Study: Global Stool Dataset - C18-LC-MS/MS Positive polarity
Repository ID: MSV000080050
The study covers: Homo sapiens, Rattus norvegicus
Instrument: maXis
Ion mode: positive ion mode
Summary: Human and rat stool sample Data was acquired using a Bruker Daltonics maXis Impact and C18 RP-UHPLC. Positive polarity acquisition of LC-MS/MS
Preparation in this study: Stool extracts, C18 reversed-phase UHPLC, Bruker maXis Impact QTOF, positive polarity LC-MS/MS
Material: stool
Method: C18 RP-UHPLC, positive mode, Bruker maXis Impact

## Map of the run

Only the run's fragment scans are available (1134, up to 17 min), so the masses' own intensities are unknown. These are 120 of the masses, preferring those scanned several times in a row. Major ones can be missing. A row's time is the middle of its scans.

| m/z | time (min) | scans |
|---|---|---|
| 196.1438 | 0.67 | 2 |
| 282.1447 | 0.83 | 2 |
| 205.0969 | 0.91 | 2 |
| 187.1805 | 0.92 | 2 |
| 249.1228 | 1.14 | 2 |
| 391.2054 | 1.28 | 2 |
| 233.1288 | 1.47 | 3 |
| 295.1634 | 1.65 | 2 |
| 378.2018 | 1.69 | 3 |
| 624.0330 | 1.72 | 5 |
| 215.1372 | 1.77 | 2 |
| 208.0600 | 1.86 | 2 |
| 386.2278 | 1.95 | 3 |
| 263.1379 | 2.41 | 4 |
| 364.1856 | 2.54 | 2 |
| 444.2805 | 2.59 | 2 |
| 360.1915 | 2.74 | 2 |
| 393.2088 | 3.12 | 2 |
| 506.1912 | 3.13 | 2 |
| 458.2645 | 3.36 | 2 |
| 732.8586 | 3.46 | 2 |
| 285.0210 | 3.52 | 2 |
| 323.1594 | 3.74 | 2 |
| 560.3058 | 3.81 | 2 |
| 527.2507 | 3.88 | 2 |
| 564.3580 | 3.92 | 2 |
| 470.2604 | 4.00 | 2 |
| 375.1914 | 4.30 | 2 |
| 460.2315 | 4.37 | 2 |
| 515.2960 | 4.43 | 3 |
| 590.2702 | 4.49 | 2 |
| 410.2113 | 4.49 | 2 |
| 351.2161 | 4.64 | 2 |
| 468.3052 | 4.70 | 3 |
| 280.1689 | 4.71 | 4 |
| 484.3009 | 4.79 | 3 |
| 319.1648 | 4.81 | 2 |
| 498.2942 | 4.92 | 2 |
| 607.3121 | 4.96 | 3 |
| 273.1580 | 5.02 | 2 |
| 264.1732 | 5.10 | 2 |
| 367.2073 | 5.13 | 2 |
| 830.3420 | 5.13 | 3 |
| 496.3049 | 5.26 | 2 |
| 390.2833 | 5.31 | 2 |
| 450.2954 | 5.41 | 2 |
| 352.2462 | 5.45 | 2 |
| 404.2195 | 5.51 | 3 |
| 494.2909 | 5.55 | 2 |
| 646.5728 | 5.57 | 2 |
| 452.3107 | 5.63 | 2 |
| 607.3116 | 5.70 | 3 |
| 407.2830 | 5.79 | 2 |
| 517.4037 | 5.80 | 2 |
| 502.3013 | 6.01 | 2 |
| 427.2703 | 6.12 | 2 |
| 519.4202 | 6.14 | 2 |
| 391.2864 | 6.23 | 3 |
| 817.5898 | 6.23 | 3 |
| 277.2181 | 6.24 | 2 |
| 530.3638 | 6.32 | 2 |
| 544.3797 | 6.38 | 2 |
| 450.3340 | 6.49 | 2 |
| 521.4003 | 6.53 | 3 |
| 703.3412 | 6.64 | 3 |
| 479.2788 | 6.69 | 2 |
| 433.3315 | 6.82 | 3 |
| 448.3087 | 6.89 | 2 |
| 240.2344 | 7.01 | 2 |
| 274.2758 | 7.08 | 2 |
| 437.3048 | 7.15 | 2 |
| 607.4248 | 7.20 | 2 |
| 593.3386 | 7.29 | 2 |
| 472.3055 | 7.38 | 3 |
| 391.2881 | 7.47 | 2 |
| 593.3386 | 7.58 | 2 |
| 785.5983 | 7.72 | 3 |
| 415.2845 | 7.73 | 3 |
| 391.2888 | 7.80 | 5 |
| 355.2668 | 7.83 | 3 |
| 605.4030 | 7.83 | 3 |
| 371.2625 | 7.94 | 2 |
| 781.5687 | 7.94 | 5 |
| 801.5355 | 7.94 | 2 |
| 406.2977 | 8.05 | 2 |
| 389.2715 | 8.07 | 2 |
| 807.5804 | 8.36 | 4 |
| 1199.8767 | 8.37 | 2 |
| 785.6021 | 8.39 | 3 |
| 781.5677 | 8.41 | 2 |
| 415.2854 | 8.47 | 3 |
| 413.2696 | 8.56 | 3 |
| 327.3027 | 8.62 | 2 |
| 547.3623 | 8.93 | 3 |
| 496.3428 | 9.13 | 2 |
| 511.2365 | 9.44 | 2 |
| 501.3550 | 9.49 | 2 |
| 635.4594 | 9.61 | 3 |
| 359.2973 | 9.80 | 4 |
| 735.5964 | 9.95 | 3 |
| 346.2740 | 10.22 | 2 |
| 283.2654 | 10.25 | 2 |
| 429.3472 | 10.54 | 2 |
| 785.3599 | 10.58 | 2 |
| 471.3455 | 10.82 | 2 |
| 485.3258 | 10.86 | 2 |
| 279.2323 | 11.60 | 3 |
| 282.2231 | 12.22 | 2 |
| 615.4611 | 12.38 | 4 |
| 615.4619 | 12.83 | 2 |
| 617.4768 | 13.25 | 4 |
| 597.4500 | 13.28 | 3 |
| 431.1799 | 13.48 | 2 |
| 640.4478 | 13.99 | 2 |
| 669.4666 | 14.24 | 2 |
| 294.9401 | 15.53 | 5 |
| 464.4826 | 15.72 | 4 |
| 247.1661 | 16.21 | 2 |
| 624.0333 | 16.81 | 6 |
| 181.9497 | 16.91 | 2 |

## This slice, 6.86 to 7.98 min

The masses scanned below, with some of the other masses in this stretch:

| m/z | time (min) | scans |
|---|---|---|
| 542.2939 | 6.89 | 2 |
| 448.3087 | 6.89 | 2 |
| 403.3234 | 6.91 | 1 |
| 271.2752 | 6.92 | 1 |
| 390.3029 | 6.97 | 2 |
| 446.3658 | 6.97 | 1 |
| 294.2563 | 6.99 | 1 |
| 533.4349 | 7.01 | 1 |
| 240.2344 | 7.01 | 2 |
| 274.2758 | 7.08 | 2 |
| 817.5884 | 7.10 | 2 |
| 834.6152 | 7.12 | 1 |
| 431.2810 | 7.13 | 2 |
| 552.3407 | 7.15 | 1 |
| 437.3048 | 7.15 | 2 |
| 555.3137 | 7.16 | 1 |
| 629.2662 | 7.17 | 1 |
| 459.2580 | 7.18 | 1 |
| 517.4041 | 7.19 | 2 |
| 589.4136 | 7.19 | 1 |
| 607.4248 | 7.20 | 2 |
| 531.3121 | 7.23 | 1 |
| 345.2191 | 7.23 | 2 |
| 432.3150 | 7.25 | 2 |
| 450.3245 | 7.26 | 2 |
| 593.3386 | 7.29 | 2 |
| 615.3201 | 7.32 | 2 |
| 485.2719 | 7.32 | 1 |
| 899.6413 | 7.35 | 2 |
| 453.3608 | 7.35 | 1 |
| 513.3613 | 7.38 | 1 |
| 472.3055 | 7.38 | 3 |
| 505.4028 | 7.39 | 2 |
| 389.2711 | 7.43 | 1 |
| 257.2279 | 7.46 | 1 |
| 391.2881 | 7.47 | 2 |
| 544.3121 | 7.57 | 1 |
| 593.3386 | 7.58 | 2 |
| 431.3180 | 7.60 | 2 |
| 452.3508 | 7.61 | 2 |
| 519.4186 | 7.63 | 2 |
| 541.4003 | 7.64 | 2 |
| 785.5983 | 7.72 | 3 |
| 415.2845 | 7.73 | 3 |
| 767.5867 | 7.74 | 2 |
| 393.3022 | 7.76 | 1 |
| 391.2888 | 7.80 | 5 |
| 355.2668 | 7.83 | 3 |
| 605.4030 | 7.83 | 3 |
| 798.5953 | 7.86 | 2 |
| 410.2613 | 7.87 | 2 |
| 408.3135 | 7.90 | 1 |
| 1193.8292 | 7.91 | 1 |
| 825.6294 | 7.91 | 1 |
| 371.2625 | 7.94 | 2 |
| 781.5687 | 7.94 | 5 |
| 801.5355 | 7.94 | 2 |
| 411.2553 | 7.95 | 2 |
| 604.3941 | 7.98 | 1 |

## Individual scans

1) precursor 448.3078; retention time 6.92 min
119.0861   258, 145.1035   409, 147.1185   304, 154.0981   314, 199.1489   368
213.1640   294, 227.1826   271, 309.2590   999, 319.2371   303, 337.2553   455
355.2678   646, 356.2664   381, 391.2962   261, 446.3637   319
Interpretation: Composition C26H42NO5+; not identified further. A better scan would help confirm this.

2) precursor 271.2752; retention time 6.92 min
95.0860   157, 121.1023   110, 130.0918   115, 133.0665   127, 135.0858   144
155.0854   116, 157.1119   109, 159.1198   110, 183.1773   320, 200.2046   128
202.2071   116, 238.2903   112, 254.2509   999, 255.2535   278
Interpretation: Assigned ions: 121.1023 C9H13+, 95.0860 C7H11+. Tentative composition C16H35N2O+. Some main peaks are unassigned, so the spectrum may be mixed.

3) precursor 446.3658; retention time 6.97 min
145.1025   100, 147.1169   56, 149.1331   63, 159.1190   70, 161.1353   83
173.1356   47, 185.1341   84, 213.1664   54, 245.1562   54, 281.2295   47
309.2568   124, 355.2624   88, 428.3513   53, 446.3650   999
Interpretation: Assigned ions: 185.1341 C14H17+, 149.1331 C11H17+, 147.1169 C11H15+, 145.1025 C11H13+. Tentative composition C28H48NO3+.

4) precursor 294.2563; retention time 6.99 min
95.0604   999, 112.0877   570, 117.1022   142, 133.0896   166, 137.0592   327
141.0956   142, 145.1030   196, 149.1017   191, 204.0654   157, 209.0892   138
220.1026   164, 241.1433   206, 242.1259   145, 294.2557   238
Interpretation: Fragment formulas: 117.1022 C5H13N2O+, 112.0877 C5H10N3+, 95.0604 C5H7N2+. Tentative composition C17H32N3O+. Some main peaks are unassigned, so the spectrum may be mixed.

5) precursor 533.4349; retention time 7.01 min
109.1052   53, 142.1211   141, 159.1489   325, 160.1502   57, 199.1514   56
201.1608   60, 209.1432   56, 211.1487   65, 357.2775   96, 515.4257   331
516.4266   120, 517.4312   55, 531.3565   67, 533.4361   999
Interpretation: Assigned ions: 515.4257 C32H55N2O3+, 357.2775 C19H37N2O4+, 211.1487 C16H19+, 159.1489 C8H19N2O+. Tentative composition C32H57N2O4+.

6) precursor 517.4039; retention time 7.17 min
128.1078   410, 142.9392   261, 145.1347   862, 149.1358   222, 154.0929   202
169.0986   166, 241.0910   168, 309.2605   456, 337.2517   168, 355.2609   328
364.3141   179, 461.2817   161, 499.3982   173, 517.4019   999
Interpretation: Tentative composition C31H53N2O4+.

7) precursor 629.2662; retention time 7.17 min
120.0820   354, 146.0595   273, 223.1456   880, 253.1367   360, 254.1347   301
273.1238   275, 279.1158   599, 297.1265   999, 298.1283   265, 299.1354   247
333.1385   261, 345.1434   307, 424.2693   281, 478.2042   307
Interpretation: Small ions: 120.0820 C8H10N+.

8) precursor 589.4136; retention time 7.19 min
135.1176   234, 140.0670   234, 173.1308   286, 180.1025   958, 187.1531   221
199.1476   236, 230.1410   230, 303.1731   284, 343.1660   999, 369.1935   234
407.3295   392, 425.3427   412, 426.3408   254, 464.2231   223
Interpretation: Composition C35H57O7+; not identified further. This ion alone may not settle the call. Some main peaks are unassigned, so the spectrum may be mixed.

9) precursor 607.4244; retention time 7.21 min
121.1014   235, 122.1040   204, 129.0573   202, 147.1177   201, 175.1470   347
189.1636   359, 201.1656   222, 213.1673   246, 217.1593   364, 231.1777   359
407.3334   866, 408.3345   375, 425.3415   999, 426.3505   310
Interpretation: Assigned ions: 425.3415 C29H45O2+, 217.1593 C15H21O+, 189.1636 C14H21+. C35H59O8+; most likely C35H58O8 as [M+H]+. No structure assigned.

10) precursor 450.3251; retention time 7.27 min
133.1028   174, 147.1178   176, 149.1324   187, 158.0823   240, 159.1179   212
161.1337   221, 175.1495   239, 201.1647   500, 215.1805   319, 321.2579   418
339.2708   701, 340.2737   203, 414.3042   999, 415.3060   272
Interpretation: Fragments: 414.3042 C26H40NO3+, 339.2708 C24H35O+. Composition C26H44NO5+; not identified further. May be an in-source fragment. Estimated probability 1.00.

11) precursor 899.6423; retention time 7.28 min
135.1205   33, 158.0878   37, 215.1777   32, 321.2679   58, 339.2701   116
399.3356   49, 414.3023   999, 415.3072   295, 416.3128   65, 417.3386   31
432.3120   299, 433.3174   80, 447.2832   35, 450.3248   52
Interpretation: Composition C52H87N2O10+; not identified further. Estimated probability 1.00. Likely class: Steroids and steroid derivatives.

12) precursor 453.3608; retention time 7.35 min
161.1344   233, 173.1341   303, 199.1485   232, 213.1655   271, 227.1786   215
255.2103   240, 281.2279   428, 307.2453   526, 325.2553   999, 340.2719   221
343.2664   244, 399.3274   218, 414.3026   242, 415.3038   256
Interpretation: Mass differences fit 3 H2O to 399.3274. Assigned ions: 399.3274 C27H43O2+, 213.1655 C16H21+, 199.1485 C15H19+, 173.1341 C13H17+. Composition C27H49O5+; not identified further. Some main peaks are unassigned, so the spectrum may be mixed.

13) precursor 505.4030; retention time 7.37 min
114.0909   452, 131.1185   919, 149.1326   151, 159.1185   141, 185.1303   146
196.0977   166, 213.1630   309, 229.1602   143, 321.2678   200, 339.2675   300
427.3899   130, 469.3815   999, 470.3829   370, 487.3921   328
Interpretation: Fragments: 487.3921 C30H51N2O3+, 469.3815 C30H49N2O2+, 339.2675 C19H35N2O3+, 196.0977 C10H14NO3+, 131.1185 C6H15N2O+, 114.0909 C6H12NO+. C30H53N2O4+; most likely C30H52N2O4 as [M+H]+. No structure assigned. Estimated probability 0.72.
Ranked candidates for C30H52N2O4 [M+H]+:
  CC(CCC(=O)N1CCN(CCO)CC1)C1CCC2C3CCC4CC(O)CCC4(C)C3CC(O)C12C (0.13)
  CC(CCC(=O)NCCCCCC(N)=O)C1CCC2C3C(O)CC4CC(O)CCC4(C)C3CCC12C (0.10)
  CC(=O)NCCCCNC(=O)CCC(C)C1CCC2C3CCC4CC(O)CCC4(C)C3CC(O)C12C (in silico) (0.04)
  CC(=O)NCCCCNC(=O)CCC(C)C1CCC2C3CC(O)C4CC(O)CCC4(C)C3CCC12C (in silico) (0.04)
  not listed (0.69)

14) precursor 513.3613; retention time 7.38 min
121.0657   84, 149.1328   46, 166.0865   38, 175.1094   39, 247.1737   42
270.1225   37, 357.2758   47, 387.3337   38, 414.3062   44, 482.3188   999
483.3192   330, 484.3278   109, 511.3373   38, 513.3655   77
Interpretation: Mass differences fit CH5N to 482.3188. Small ions: 121.0657 C8H9O+.

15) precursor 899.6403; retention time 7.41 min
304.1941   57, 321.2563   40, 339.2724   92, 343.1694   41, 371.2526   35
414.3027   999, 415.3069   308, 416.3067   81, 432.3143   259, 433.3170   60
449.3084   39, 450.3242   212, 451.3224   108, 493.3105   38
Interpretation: Peaks explained: 451.3224 C30H43O3+, 450.3242 C26H44NO5+, 432.3143 C26H42NO4+, 414.3027 C26H40NO3+, 343.1694 C24H23O2+, 321.2563 C19H33N2O2+. Composition C52H87N2O10+; not identified further. Estimated probability 1.00.

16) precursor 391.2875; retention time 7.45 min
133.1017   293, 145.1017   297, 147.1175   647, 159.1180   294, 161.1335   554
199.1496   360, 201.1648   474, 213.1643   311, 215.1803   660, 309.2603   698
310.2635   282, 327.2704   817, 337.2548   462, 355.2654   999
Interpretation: Losses: H4O2 (two waters) to 355.2654. [M+H]+, C24H38O4, CC(CCC(=O)O)C1CCC2C3CCC4CC(O)CCC4(C)C3CC(=O)C12C, 12-Ketolithocholic acid [level 2]

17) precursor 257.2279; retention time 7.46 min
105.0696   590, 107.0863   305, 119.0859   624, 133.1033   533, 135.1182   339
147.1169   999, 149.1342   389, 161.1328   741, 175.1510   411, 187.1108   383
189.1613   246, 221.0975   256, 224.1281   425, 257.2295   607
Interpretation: Small ions: 161.1328 C12H17+, 147.1169 C11H15+, 135.1182 C10H15+, 119.0859 C9H11+, 105.0696 C8H9+. Tentative formulas, best first: C19H29+, score 0.49.

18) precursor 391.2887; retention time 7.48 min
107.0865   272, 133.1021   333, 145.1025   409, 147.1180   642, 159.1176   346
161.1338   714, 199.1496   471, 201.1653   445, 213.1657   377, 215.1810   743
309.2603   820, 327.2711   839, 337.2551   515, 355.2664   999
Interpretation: Fragments: 355.2664 C24H35O2+, 327.2711 C23H35O+, 309.2603 C23H33+, 215.1810 C16H23+, 161.1338 C12H17+, 147.1180 C11H15+. Composition C24H39O4+; not identified further. Estimated probability 1.00. Likely class: Steroids and steroid derivatives.

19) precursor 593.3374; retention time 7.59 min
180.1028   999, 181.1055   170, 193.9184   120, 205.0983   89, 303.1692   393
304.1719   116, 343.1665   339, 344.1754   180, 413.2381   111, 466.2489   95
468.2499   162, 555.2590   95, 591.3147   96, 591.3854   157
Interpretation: Fragment formulas: 468.2499 C26H34N3O5+, 466.2489 C30H32N3O2+, 344.1754 C22H22N3O+, 343.1665 C19H23N2O4+, 205.0983 C11H13N2O2+, 180.1028 C10H14NO2+. C33H45N4O6+; most likely C33H44N4O6 as [M+H]+. No structure assigned. Estimated probability 0.89.
Ranked candidates for C33H44N4O6 [M+H]+:
  Urobilinogen, CCC1=C(C)C(Cc2[nH]c(Cc3[nH]c(CC4NC(=O)C(C)=C4CC)c(C)c3CCC(=O)O)c(CCC(=O)O)c2C)NC1=O (0.47)
  CCC1=C(C)C(Cc2[nH]c(Cc3[nH]c(C=C4NC(=O)C(C)C4CC)c(C)c3CCC(=O)O)c(CCC(=O)O)c2C)NC1=O (0.04)
  not listed (0.49)

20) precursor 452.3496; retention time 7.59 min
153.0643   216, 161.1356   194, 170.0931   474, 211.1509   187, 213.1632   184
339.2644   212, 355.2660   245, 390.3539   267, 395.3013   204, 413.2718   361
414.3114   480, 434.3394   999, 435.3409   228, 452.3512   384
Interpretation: Mass differences fit H2O to 434.3394. Tentative formulas, best first: C25H46N3O4+, score 0.38.

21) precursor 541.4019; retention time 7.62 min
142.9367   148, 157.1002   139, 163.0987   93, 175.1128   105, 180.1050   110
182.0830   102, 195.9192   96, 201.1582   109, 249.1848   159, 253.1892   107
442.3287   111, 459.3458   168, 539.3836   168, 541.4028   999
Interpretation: Composition C31H54N2NaO4+; not identified further. This ion alone may not settle the call.

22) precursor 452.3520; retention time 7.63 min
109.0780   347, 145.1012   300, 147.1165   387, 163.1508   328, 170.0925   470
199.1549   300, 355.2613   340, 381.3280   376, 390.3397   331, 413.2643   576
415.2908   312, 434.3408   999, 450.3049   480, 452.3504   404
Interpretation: Mass differences fit H2O to 434.3408. Small ions: 170.0925 C7H12N3O2+, 145.1012 C11H13+.

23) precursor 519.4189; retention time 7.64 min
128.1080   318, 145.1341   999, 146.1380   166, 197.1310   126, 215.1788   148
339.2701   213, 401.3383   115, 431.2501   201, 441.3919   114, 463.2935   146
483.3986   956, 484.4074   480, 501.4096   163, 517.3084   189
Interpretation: Assigned ions: 483.3986 C31H51N2O2+, 145.1341 C7H17N2O+, 128.1080 C7H14NO+. C31H55N2O4+; most likely C31H54N2O4 as [M+H]+. No structure assigned. Estimated probability 0.80. Likely class: Steroids and steroid derivatives.
Ranked candidates for C31H54N2O4 [M+H]+:
  CC(=O)NCCCCCNC(=O)CCC(C)C1CCC2C3CCC4CC(O)CCC4(C)C3CC(O)C12C (in silico) (0.12)
  CC(=O)NCCCCCNC(=O)CCC(C)C1CCC2C3CC(O)C4CC(O)CCC4(C)C3CCC12C (in silico) (0.04)
  not listed (0.84)

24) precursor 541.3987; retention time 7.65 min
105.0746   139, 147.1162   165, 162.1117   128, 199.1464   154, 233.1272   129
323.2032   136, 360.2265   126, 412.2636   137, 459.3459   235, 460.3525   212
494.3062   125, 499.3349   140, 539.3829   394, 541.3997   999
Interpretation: Comes out with scan 23, and together they fit one molecule, C31H54N2O4, as [M+H]+ there and [M+Na]+ here. That would make the ion C31H54N2NaO4+.

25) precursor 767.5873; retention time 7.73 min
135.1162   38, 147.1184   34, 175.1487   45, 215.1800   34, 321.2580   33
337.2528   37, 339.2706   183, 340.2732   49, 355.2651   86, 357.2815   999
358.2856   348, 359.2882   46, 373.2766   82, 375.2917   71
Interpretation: Fragments: 373.2766 C24H37O3+, 357.2815 C24H37O2+, 355.2651 C24H35O2+, 339.2706 C24H35O+. C48H79O7+; most likely C48H78O7 as [M+H]+. No structure assigned. Estimated probability 0.90.
Ranked candidates for C48H78O7 [M+H]+:
  CC(CCC(=O)OC1CCC2(C)C(C1)CC(O)C1C2CCC2(C)C(C(C)CCC(=O)O)CCC12)C1CCC2C3C(O)CC4CC(O)CCC4(C)C3CCC12C (0.12)
  CC(CCC(=O)OC1CCC2(C)C(CCC3C2CC(O)C2(C)C(C(C)CCC(=O)O)CCC32)C1)C1CCC2C3CCC4CC(O)CCC4(C)C3CC(O)C12C (0.08)
  CC(CCC(=O)O)C1CCC2C3C(O)CC4CC(OC(=O)CCC(C)C5CCC6C7CCC8CC(O)CCC8(C)C7CC(O)C56C)CCC4(C)C3CCC12C (0.03)
  CC(CCC(=O)OC1CCC2(C)C(C1)CC(O)C1C2CCC2(C)C(C(C)CCC(=O)O)CCC12)C1CCC2C3CC(O)C4CC(O)CCC4(C)C3CCC12C (0.03)
  CC(CCC(=O)OC1CC2CC(O)CCC2(C)C2CCC3(C)C(C(C)CCC(=O)O)CCC3C12)C1CCC2C3C(O)CC4CC(O)CCC4(C)C3CCC12C (0.03)
  not listed (0.71)

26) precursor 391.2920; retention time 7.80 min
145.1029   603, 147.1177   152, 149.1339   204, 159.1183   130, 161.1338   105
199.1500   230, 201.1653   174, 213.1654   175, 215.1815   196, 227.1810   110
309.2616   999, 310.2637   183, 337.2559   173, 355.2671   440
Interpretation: Small ions: 161.1338 C12H17+, 159.1183 C12H15+, 149.1339 C11H17+, 147.1177 C11H15+.

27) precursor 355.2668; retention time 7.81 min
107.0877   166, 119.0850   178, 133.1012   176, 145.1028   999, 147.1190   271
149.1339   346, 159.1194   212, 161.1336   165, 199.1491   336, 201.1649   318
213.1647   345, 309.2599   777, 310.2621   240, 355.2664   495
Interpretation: Mass differences fit CH2O2 to 309.2599. Fragments: 309.2599 C23H33+, 149.1339 C11H17+. Composition C24H35O2+; not identified further. May be an in-source fragment. Estimated probability 1.00.

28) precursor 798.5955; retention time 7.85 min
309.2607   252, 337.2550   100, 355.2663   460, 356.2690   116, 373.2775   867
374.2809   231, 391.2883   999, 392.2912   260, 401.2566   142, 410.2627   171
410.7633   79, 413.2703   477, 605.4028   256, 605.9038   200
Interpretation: Tentative composition C48H80NO8+. This ion alone may not settle the call. Estimated probability 0.82.

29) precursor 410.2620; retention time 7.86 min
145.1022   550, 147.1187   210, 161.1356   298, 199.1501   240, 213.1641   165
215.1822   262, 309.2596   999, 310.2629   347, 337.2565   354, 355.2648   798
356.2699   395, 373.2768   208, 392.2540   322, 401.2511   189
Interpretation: Small ions: 145.1022 C11H13+.

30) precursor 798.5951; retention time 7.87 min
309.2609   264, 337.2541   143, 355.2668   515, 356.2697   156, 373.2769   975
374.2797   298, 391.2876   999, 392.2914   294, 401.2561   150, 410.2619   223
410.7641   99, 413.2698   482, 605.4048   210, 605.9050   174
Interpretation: Composition C48H80NO8+; not identified further. This ion alone may not settle the call. Estimated probability 0.94.

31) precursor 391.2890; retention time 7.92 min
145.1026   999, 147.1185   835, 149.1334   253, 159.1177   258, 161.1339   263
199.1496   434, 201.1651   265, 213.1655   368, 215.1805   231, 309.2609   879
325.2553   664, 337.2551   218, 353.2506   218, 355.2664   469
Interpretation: Mass differences fit 2 H2O to 355.2664, 3 H2O to 337.2551. Assigned ions: 355.2664 C24H35O2+, 325.2553 C23H33O+, 145.1026 C11H13+. [M+H]+ of C24H38O4; best candidate, uncertain: 12-Ketolithocholic acid, CC(CCC(=O)O)C1CCC2C3CCC4CC(O)CCC4(C)C3CC(=O)C12C. Estimated probability 0.52.
Ranked candidates for C24H38O4 [M+H]+:
  12-Ketolithocholic acid, CC(CCC(=O)O)C1CCC2C3CCC4CC(O)CCC4(C)C3CC(=O)C12C (0.52)
  7beta-Hydroxy-12-oxo-5beta-cholan-24-oic Acid, CC(CCC(=O)O)C1CCC2C3C(O)CC4CCCCC4(C)C3CC(=O)C12C (0.04)
  not listed (0.44)

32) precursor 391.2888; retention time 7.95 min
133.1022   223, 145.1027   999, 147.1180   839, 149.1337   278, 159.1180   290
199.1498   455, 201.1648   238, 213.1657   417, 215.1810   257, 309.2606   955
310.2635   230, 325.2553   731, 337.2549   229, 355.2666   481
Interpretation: Mass differences fit 2 H2O to 355.2666, 3 H2O to 337.2549. [M+H]+ of C24H38O4; best candidate, uncertain: 12-Ketolithocholic acid, CC(CCC(=O)O)C1CCC2C3CCC4CC(O)CCC4(C)C3CC(=O)C12C. Estimated probability 0.52.
Ranked candidates for C24H38O4 [M+H]+:
  12-Ketolithocholic acid, CC(CCC(=O)O)C1CCC2C3CCC4CC(O)CCC4(C)C3CC(=O)C12C (0.52)
  7beta-Hydroxy-12-oxo-5beta-cholan-24-oic Acid, CC(CCC(=O)O)C1CCC2C3C(O)CC4CCCCC4(C)C3CC(=O)C12C (0.04)
  not listed (0.44)

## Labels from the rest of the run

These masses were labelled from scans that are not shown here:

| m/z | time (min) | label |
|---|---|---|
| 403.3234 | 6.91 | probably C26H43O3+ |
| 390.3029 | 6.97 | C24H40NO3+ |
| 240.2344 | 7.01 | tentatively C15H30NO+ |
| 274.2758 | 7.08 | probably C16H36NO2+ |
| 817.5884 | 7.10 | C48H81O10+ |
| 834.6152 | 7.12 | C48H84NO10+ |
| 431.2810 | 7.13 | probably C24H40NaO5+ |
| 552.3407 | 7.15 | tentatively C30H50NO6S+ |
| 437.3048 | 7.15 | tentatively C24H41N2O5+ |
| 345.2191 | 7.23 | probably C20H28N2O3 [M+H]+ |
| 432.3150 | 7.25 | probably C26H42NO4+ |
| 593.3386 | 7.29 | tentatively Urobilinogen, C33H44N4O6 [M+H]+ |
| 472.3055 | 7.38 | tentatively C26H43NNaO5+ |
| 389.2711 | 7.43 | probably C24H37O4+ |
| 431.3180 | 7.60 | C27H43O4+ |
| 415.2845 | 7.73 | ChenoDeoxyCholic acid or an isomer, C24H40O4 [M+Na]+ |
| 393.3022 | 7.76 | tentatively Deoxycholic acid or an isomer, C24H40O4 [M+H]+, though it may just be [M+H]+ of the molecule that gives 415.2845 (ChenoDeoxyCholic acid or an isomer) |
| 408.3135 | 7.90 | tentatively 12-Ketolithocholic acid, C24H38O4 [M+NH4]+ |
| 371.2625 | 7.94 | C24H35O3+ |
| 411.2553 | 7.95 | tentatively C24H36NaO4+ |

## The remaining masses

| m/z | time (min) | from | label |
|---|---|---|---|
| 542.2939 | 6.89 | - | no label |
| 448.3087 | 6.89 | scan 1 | probably C26H42NO5+ |
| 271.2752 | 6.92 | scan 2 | tentatively C16H35N2O+ (the spectrum may be mixed) |
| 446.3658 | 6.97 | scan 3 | tentatively C28H48NO3+ |
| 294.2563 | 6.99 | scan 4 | tentatively C17H32N3O+ (the spectrum may be mixed) |
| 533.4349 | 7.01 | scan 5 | tentatively C32H57N2O4+ |
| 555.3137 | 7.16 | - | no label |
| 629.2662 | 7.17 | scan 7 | no label |
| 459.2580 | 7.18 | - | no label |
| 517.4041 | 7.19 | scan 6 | tentatively C31H53N2O4+ |
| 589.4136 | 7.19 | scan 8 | probably C35H57O7+ (the spectrum may be mixed) |
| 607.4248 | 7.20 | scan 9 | probably C35H58O8 [M+H]+ |
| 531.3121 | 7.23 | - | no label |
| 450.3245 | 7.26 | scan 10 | C26H44NO5+ |
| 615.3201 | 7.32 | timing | probably [M+Na]+ of the molecule that gives 593.3386 (tentatively Urobilinogen) |
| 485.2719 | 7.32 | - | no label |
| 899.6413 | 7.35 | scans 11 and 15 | C52H87N2O10+ |
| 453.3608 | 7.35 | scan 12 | probably C27H49O5+ (the spectrum may be mixed) |
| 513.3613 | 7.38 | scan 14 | no label |
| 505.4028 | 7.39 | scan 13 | probably C30H52N2O4 [M+H]+ |
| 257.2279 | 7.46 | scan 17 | no label |
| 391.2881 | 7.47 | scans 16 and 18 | putatively 12-Ketolithocholic acid, C24H38O4 [M+H]+ |
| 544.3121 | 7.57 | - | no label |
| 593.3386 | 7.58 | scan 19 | probably C33H44N4O6 [M+H]+ |
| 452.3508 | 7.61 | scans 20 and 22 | no label |
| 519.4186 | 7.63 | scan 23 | probably C31H54N2O4 [M+H]+ |
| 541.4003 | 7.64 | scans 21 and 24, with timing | probably [M+Na]+ of the molecule that gives 519.4186 (C31H54N2O4) |
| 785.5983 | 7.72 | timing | probably [2M+H]+ of the molecule that gives 415.2845 (ChenoDeoxyCholic acid or an isomer) |
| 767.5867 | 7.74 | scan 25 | probably C48H78O7 [M+H]+ |
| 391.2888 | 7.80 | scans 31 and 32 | tentatively 12-Ketolithocholic acid, C24H38O4 [M+H]+ |
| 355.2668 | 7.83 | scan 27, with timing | probably [M+H-2H2O]+ of the molecule that gives 391.2888 (tentatively 12-Ketolithocholic acid) |
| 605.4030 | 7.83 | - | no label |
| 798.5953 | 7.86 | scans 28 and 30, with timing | probably [2M+NH4]+ of the molecule that gives 391.2888 (tentatively 12-Ketolithocholic acid) |
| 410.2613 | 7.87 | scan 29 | no label |
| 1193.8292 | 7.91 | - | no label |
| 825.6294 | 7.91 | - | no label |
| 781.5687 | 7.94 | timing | probably [2M+H]+ of the molecule that gives 408.3135 (tentatively 12-Ketolithocholic acid) |
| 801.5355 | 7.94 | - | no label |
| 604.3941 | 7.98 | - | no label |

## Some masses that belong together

- At 7.29 min, 2 masses probably come from one molecule, tentatively Urobilinogen (C33H44N4O6): 593.3386 [M+H]+ and 615.3201 [M+Na]+.
- At 7.63 min, 2 masses probably come from one molecule, C31H54N2O4: 519.4186 [M+H]+ and 541.4003 [M+Na]+.
- At 7.73 min, 2 masses probably come from one molecule, ChenoDeoxyCholic acid or an isomer (C24H40O4): 415.2845 [M+Na]+ and 785.5983 [2M+H]+.
- At 7.80 min, 3 masses probably come from one molecule, tentatively 12-Ketolithocholic acid (C24H38O4): 391.2888 [M+H]+, 355.2668 [M+H-2H2O]+ and 798.5953 [2M+NH4]+.
- At 7.90 min, 2 masses probably come from one molecule, tentatively 12-Ketolithocholic acid (C24H38O4): 408.3135 [M+NH4]+ and 781.5687 [2M+H]+.